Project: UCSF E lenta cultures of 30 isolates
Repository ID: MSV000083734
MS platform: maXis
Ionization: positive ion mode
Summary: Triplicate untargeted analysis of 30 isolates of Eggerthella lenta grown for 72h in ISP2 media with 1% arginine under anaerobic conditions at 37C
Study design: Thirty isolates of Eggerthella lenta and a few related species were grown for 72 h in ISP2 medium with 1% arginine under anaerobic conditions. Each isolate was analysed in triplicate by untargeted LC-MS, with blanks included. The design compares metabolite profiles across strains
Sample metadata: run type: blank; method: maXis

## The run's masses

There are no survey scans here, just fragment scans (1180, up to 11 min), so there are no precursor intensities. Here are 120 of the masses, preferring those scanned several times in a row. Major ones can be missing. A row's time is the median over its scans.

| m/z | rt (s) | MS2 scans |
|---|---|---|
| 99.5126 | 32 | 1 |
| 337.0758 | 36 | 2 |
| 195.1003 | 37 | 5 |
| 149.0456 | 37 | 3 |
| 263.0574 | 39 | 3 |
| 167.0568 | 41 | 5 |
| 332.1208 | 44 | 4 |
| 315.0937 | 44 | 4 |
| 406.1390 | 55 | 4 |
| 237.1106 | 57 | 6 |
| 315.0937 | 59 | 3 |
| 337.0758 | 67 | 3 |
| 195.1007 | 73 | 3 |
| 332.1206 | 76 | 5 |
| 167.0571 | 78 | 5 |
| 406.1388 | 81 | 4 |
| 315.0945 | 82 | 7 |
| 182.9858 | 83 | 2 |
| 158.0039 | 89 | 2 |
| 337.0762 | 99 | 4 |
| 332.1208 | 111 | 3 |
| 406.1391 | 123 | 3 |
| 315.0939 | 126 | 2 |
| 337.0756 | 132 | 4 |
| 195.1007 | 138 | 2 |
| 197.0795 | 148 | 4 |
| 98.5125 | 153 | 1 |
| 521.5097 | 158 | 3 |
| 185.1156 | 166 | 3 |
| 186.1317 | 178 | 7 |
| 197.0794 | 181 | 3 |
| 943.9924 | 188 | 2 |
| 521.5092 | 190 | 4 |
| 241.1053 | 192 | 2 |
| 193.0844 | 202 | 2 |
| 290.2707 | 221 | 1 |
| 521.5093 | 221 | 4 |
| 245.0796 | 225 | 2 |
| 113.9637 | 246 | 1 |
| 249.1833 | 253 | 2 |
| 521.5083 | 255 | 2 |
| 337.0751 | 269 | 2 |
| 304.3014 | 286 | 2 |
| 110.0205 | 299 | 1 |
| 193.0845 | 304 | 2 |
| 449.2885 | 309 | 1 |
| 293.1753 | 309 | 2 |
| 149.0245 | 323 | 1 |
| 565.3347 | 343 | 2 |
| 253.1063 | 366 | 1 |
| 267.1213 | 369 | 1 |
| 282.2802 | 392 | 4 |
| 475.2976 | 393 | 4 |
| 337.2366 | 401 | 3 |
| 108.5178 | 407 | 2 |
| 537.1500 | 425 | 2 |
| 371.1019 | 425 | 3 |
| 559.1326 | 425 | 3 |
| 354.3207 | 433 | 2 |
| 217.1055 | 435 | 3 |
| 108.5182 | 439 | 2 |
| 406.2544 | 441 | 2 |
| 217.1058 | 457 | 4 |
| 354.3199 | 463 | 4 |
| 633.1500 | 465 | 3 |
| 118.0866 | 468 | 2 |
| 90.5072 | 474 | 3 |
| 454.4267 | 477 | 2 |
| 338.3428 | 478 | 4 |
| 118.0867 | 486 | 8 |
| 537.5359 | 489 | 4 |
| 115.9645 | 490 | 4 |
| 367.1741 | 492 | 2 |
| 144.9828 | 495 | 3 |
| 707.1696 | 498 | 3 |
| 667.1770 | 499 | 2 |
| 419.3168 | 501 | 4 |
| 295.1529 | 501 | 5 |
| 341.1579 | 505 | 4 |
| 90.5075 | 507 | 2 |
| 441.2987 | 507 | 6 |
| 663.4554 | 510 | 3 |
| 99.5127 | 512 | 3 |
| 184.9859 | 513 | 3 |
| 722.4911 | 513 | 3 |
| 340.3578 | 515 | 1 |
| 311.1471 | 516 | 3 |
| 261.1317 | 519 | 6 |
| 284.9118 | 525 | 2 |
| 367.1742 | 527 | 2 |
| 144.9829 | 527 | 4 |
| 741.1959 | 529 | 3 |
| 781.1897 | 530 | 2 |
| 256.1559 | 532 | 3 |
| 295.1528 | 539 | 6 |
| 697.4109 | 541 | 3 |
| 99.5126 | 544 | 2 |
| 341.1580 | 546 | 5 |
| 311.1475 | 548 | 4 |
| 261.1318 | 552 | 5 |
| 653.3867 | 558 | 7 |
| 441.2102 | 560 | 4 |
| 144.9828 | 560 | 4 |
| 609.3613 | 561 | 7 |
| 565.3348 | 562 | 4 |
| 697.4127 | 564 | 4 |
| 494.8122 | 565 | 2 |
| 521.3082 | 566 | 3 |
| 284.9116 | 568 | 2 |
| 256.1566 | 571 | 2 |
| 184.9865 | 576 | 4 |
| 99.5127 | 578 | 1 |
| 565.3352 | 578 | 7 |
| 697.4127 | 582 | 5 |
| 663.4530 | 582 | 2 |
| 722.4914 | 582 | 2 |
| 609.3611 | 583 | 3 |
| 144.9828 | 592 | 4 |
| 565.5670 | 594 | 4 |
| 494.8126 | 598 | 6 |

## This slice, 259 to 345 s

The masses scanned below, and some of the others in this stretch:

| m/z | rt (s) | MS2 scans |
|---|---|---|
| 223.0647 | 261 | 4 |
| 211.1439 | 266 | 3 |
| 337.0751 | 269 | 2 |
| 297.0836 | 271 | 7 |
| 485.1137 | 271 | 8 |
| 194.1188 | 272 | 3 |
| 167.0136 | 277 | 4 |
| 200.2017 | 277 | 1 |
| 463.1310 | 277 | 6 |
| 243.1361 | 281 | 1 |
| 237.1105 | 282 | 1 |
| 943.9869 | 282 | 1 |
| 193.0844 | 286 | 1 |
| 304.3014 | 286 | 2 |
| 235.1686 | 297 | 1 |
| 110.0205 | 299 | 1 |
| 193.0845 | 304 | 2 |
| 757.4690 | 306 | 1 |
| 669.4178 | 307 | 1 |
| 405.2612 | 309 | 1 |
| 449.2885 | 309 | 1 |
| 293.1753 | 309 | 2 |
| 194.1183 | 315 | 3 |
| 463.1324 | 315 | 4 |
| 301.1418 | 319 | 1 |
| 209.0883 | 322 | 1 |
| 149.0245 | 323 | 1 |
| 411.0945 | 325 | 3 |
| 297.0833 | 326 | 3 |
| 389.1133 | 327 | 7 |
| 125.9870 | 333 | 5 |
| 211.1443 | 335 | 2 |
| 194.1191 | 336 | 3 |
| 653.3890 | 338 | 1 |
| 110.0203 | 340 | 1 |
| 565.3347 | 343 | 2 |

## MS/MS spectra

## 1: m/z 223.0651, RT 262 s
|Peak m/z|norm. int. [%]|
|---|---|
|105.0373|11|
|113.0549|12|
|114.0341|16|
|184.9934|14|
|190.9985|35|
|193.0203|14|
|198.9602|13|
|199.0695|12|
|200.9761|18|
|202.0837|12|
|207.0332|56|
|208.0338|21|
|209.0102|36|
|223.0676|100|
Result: Unknown.

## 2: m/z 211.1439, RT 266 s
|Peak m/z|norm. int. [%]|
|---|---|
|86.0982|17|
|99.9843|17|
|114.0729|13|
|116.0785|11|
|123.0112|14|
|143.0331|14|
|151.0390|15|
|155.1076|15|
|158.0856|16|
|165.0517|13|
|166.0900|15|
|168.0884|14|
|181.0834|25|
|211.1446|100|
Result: Best ion formula, uncertain: C11H19N2O2+. Much of the strong signal is not assigned to this ion.

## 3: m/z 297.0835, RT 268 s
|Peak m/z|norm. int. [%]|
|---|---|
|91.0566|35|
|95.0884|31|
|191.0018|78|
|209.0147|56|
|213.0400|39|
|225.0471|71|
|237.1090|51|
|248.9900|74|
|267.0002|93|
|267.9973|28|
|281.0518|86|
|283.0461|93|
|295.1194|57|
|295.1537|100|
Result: Likely siloxane background ion. This scan alone may not settle the call. (p = 0.93)

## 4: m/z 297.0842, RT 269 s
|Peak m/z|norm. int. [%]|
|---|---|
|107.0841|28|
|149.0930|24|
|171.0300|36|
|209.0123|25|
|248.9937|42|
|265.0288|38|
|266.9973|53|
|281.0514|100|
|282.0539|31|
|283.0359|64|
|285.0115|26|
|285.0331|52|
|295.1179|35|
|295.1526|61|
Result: Likely siloxane background ion. This scan alone may not settle the call. (p = 0.93)

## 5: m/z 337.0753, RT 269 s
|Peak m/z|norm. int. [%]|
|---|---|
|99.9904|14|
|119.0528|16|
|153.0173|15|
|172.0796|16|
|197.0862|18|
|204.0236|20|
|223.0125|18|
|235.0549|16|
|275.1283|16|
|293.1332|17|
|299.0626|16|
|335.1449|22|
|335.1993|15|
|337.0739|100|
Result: Likely siloxane background ion. This scan alone may not settle the call. (p = 0.93)

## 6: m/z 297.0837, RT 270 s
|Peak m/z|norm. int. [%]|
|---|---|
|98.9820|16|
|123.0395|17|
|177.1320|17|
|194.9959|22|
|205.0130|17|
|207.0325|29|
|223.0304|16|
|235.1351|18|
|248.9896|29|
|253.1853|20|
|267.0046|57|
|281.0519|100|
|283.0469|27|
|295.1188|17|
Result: Likely siloxane background ion. This scan alone may not settle the call. (p = 0.93)

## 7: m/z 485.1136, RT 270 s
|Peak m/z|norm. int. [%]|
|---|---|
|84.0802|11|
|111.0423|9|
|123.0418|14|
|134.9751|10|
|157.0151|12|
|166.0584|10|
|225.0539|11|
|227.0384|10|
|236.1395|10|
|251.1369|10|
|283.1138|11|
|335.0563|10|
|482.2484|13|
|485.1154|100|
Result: Best ion formula, uncertain: C23H21F3N2NaO3S+. This ion alone may not settle the call. (p = 0.81).
Assigned peaks:
84.0802 = C5H10N+
134.9751 = C4H2NNaOS+•
485.1154 = C23H21F3N2NaO3S+ (precursor)

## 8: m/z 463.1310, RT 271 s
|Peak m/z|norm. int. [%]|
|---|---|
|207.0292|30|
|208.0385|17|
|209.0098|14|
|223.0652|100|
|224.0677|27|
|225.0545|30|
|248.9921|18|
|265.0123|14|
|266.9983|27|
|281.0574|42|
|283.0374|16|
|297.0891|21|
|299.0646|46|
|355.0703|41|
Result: Likely siloxane background ion. (p = 0.84)

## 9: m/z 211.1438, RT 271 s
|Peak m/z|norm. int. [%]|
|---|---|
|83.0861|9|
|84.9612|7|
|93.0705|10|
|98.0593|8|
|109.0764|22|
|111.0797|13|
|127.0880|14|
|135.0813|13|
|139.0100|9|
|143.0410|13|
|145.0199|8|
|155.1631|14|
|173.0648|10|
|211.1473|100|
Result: By mass alone: 135.0813 C9H11O+, 109.0764 C6H9N2+, 93.0705 C7H9+, 83.0861 C6H11+.

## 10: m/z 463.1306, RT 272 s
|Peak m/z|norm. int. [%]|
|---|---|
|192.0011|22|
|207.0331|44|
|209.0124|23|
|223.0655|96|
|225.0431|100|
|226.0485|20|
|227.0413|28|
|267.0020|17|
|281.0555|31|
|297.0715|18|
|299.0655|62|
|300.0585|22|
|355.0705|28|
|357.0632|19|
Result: Likely siloxane background ion. (p = 0.85)

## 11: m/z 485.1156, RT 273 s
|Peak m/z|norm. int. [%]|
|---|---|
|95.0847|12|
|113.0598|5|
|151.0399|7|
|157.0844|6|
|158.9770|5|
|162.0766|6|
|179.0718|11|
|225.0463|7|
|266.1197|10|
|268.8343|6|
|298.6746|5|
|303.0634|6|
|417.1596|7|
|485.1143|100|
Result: Best ion formula, uncertain: C23H21F3N2NaO3S+. This ion alone may not settle the call. (p = 0.79).
Assigned peaks:
95.0847 = C7H11+
113.0598 = C6H9O2+
485.1143 = C23H21F3N2NaO3S+ (precursor)

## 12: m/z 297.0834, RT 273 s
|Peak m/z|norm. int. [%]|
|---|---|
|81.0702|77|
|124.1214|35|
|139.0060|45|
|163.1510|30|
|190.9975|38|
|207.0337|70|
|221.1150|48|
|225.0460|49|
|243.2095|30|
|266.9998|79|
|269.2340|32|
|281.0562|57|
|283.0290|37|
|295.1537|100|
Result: Likely siloxane background ion. This scan alone may not settle the call. (p = 0.93)

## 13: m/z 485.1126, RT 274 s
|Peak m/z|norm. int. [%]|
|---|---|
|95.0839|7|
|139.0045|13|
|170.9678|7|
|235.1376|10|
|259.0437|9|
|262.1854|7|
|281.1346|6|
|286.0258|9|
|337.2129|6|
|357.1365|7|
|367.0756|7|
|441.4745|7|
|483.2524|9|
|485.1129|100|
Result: Best ion formula, uncertain: C23H21F3N2NaO3S+. This ion alone may not settle the call. (p = 0.84).
Assigned peaks:
259.0437 = C14H11O3S+
485.1129 = C23H21F3N2NaO3S+ (precursor)

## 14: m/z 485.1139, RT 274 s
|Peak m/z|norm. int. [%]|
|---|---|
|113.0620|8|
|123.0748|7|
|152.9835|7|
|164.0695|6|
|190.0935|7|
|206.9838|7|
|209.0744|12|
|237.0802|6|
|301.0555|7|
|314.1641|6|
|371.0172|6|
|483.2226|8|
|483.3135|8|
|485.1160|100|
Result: Best ion formula, uncertain: C23H21F3N2NaO3S+. This ion alone may not settle the call. (p = 0.79)

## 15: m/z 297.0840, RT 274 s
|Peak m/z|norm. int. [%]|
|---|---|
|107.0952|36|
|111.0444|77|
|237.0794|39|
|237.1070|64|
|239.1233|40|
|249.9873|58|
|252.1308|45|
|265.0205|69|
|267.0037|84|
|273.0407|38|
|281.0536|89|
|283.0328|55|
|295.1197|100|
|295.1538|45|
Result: Likely siloxane background ion. This scan alone may not settle the call. (p = 0.91)

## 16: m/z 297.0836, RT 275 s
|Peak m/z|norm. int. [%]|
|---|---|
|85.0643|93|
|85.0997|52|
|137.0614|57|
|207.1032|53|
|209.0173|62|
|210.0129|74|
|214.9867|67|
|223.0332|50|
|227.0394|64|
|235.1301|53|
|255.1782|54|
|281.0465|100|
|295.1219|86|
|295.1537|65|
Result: Likely siloxane background ion. This scan alone may not settle the call. (p = 0.93)

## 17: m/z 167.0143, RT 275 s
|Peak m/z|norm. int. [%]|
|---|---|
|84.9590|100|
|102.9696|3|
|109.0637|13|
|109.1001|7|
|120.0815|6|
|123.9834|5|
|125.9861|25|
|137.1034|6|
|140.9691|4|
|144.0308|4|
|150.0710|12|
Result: Likely inorganic or metal-containing ion. (p = 0.80)

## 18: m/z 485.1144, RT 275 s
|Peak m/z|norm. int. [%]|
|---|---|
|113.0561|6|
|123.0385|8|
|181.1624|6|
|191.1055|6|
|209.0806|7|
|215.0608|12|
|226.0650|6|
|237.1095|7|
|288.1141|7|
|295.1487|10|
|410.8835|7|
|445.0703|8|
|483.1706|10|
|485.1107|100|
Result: Best ion formula, uncertain: C23H21F3N2NaO3S+. This ion alone may not settle the call. (p = 0.69).
Assigned peaks:
123.0385 = C3H8FN2S+
485.1107 = C23H21F3N2NaO3S+ (precursor)

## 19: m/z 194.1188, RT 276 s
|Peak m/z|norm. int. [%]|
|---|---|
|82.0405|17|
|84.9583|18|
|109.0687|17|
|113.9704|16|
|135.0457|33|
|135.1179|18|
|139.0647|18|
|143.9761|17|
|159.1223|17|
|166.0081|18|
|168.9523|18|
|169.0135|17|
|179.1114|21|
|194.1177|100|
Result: The ion is C11H16NO2+. This scan alone may not settle the call. Much of the strong signal is not assigned to this ion.

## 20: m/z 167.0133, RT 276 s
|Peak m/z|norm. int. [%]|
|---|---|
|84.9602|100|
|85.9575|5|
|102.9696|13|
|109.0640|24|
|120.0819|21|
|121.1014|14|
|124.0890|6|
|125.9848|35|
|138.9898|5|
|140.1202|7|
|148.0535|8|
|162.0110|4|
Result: Unknown.

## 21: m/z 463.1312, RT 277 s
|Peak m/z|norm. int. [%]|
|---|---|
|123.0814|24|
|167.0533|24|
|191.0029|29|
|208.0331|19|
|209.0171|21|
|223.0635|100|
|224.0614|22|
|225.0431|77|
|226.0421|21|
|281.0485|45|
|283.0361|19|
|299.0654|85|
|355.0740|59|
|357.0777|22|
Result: By mass alone: 123.0814 C8H11O+. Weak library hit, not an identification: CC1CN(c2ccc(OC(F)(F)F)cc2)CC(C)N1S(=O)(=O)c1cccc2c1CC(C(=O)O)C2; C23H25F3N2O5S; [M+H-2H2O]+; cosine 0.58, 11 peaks.

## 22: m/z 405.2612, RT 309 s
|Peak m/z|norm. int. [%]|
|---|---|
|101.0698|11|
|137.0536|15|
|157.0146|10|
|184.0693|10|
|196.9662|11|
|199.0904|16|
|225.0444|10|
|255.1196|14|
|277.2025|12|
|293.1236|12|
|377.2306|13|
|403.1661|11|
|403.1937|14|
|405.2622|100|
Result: Best ion formula, uncertain: C22H38NaO5+.

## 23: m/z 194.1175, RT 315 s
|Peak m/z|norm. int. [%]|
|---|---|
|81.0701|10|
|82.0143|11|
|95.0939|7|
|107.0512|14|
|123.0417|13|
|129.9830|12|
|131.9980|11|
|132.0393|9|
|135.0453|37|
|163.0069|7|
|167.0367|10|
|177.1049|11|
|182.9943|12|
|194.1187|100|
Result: Best ion formula, uncertain: C11H16NO2+. This scan alone may not settle the call.

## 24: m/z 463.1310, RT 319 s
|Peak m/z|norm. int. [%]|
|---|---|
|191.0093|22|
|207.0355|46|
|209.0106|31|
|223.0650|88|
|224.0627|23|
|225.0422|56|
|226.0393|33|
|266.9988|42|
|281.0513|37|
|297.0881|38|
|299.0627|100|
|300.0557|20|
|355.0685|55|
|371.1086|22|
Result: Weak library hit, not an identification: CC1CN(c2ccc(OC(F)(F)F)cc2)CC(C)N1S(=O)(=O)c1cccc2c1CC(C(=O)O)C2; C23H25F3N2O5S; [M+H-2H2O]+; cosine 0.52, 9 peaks.

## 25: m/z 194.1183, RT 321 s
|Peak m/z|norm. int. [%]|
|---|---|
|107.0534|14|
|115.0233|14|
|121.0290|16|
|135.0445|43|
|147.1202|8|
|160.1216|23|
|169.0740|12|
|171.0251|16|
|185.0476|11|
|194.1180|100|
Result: The ion is C11H16NO2+.

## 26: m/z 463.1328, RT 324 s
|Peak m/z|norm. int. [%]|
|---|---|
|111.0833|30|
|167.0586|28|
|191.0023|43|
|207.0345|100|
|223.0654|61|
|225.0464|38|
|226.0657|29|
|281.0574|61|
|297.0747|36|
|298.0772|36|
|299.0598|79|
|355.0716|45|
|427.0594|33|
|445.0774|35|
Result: Likely siloxane background ion. (p = 0.95)

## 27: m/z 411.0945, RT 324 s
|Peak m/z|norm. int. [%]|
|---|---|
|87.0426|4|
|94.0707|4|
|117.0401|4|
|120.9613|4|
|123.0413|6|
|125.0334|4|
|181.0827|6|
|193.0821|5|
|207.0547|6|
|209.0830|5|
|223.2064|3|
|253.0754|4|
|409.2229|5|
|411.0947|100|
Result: Best ion formula, uncertain: C20H15F3N2NaO3+. This ion alone may not settle the call.

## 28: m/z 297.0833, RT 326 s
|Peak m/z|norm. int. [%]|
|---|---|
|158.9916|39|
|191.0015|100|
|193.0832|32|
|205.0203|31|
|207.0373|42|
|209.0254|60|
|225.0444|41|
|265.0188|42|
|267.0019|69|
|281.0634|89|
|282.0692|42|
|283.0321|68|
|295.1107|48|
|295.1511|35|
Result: Likely siloxane background ion. This scan alone may not settle the call. (p = 0.93)

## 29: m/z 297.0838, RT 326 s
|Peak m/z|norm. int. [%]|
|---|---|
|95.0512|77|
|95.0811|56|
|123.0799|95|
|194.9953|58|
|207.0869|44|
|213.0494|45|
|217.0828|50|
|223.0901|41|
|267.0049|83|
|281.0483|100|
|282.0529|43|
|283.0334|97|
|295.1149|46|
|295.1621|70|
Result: Likely siloxane background ion. This scan alone may not settle the call. (p = 0.93)

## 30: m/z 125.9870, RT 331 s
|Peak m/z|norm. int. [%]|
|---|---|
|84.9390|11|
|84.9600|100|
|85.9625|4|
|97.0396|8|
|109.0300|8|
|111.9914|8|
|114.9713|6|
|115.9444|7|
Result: Likely inorganic or metal-containing ion. This scan alone may not settle the call. (p = 0.76)

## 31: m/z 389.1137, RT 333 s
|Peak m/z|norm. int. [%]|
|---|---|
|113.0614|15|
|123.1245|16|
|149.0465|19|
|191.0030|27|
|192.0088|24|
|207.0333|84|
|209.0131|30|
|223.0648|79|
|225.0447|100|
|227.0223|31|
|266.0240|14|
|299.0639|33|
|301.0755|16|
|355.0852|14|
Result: Likely siloxane background ion. (p = 0.82)

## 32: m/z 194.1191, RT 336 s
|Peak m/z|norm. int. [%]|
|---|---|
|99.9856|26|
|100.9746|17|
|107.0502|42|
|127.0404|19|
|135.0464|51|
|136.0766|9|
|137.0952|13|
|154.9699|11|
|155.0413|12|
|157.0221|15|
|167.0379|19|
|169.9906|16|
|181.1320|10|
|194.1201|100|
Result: Precursor loses C3H9N to 135.0464. By mass alone: 136.0766 C8H10NO+, 107.0502 C7H7O+.

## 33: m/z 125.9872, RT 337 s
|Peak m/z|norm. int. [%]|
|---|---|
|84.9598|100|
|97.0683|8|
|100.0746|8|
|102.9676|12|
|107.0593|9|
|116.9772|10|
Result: Likely calcium adduct ion: CaC3H4NO2+. (p = 0.85)

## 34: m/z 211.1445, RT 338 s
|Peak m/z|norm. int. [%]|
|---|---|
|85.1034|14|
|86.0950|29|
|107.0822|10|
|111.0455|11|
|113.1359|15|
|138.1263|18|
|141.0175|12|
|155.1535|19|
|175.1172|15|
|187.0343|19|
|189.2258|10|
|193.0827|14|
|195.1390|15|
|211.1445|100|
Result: Best ion formula, uncertain: C11H19N2O2+. This scan alone may not settle the call.

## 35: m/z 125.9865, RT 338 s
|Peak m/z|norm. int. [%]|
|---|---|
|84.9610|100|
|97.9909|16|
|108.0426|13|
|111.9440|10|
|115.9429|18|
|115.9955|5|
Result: Likely calcium adduct ion: CaC3H4NO2+. This scan alone may not settle the call. (p = 0.84)

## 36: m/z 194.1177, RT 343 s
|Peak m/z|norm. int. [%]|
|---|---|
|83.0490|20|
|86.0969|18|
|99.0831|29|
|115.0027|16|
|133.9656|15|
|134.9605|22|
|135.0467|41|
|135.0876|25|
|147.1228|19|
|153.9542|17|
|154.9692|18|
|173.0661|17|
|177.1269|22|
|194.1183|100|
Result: Best ion formula, uncertain: C11H16NO2+. Much of the strong signal is not assigned to this ion.

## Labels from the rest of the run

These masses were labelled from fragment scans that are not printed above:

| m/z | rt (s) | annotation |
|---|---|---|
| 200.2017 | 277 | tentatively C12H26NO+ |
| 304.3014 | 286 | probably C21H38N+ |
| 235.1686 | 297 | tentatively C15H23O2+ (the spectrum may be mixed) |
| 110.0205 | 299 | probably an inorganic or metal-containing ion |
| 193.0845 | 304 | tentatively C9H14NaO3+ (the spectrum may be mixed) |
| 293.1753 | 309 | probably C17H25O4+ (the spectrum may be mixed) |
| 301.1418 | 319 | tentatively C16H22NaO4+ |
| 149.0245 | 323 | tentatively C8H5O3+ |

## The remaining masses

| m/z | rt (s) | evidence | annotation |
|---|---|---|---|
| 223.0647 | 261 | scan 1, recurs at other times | unknown (perhaps background, or a peak's tail) |
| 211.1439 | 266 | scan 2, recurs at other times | tentatively C11H19N2O2+ (the spectrum may be mixed) (perhaps background, or a peak's tail) |
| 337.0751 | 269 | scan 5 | probably a siloxane background ion |
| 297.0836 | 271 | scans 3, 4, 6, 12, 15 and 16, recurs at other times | probably a siloxane background ion (perhaps background, or a peak's tail) |
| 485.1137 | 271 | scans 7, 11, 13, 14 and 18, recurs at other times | tentatively C23H21F3N2NaO3S+ (perhaps background, or a peak's tail) |
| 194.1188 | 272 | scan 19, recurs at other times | probably C11H16NO2+ (the spectrum may be mixed) (perhaps background, or a peak's tail) |
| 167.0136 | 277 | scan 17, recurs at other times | probably an inorganic or metal-containing ion (perhaps background, or a peak's tail) |
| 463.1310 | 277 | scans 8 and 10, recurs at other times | probably a siloxane background ion (perhaps background, or a peak's tail) |
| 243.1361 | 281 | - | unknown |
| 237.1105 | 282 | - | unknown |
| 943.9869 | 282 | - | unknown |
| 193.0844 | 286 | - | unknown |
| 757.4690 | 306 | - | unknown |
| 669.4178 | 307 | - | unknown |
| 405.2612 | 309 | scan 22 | tentatively C22H38NaO5+ |
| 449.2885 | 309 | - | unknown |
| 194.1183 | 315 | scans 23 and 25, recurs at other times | tentatively C11H16NO2+ (perhaps background, or a peak's tail) |
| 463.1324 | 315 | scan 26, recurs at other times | probably a siloxane background ion (perhaps background, or a peak's tail) |
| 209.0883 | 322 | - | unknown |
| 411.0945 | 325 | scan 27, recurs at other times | tentatively C20H15F3N2NaO3+ (perhaps background, or a peak's tail) |
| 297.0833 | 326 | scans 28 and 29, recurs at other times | probably a siloxane background ion (perhaps background, or a peak's tail) |
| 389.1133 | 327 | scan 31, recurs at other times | probably a siloxane background ion (perhaps background, or a peak's tail) |
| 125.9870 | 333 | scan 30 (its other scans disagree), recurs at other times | probably an inorganic or metal-containing ion (perhaps background, or a peak's tail) |
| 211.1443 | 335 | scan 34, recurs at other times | tentatively C11H19N2O2+ (perhaps background, or a peak's tail) |
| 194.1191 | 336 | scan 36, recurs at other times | tentatively C11H16NO2+ (the spectrum may be mixed) (perhaps background, or a peak's tail) |
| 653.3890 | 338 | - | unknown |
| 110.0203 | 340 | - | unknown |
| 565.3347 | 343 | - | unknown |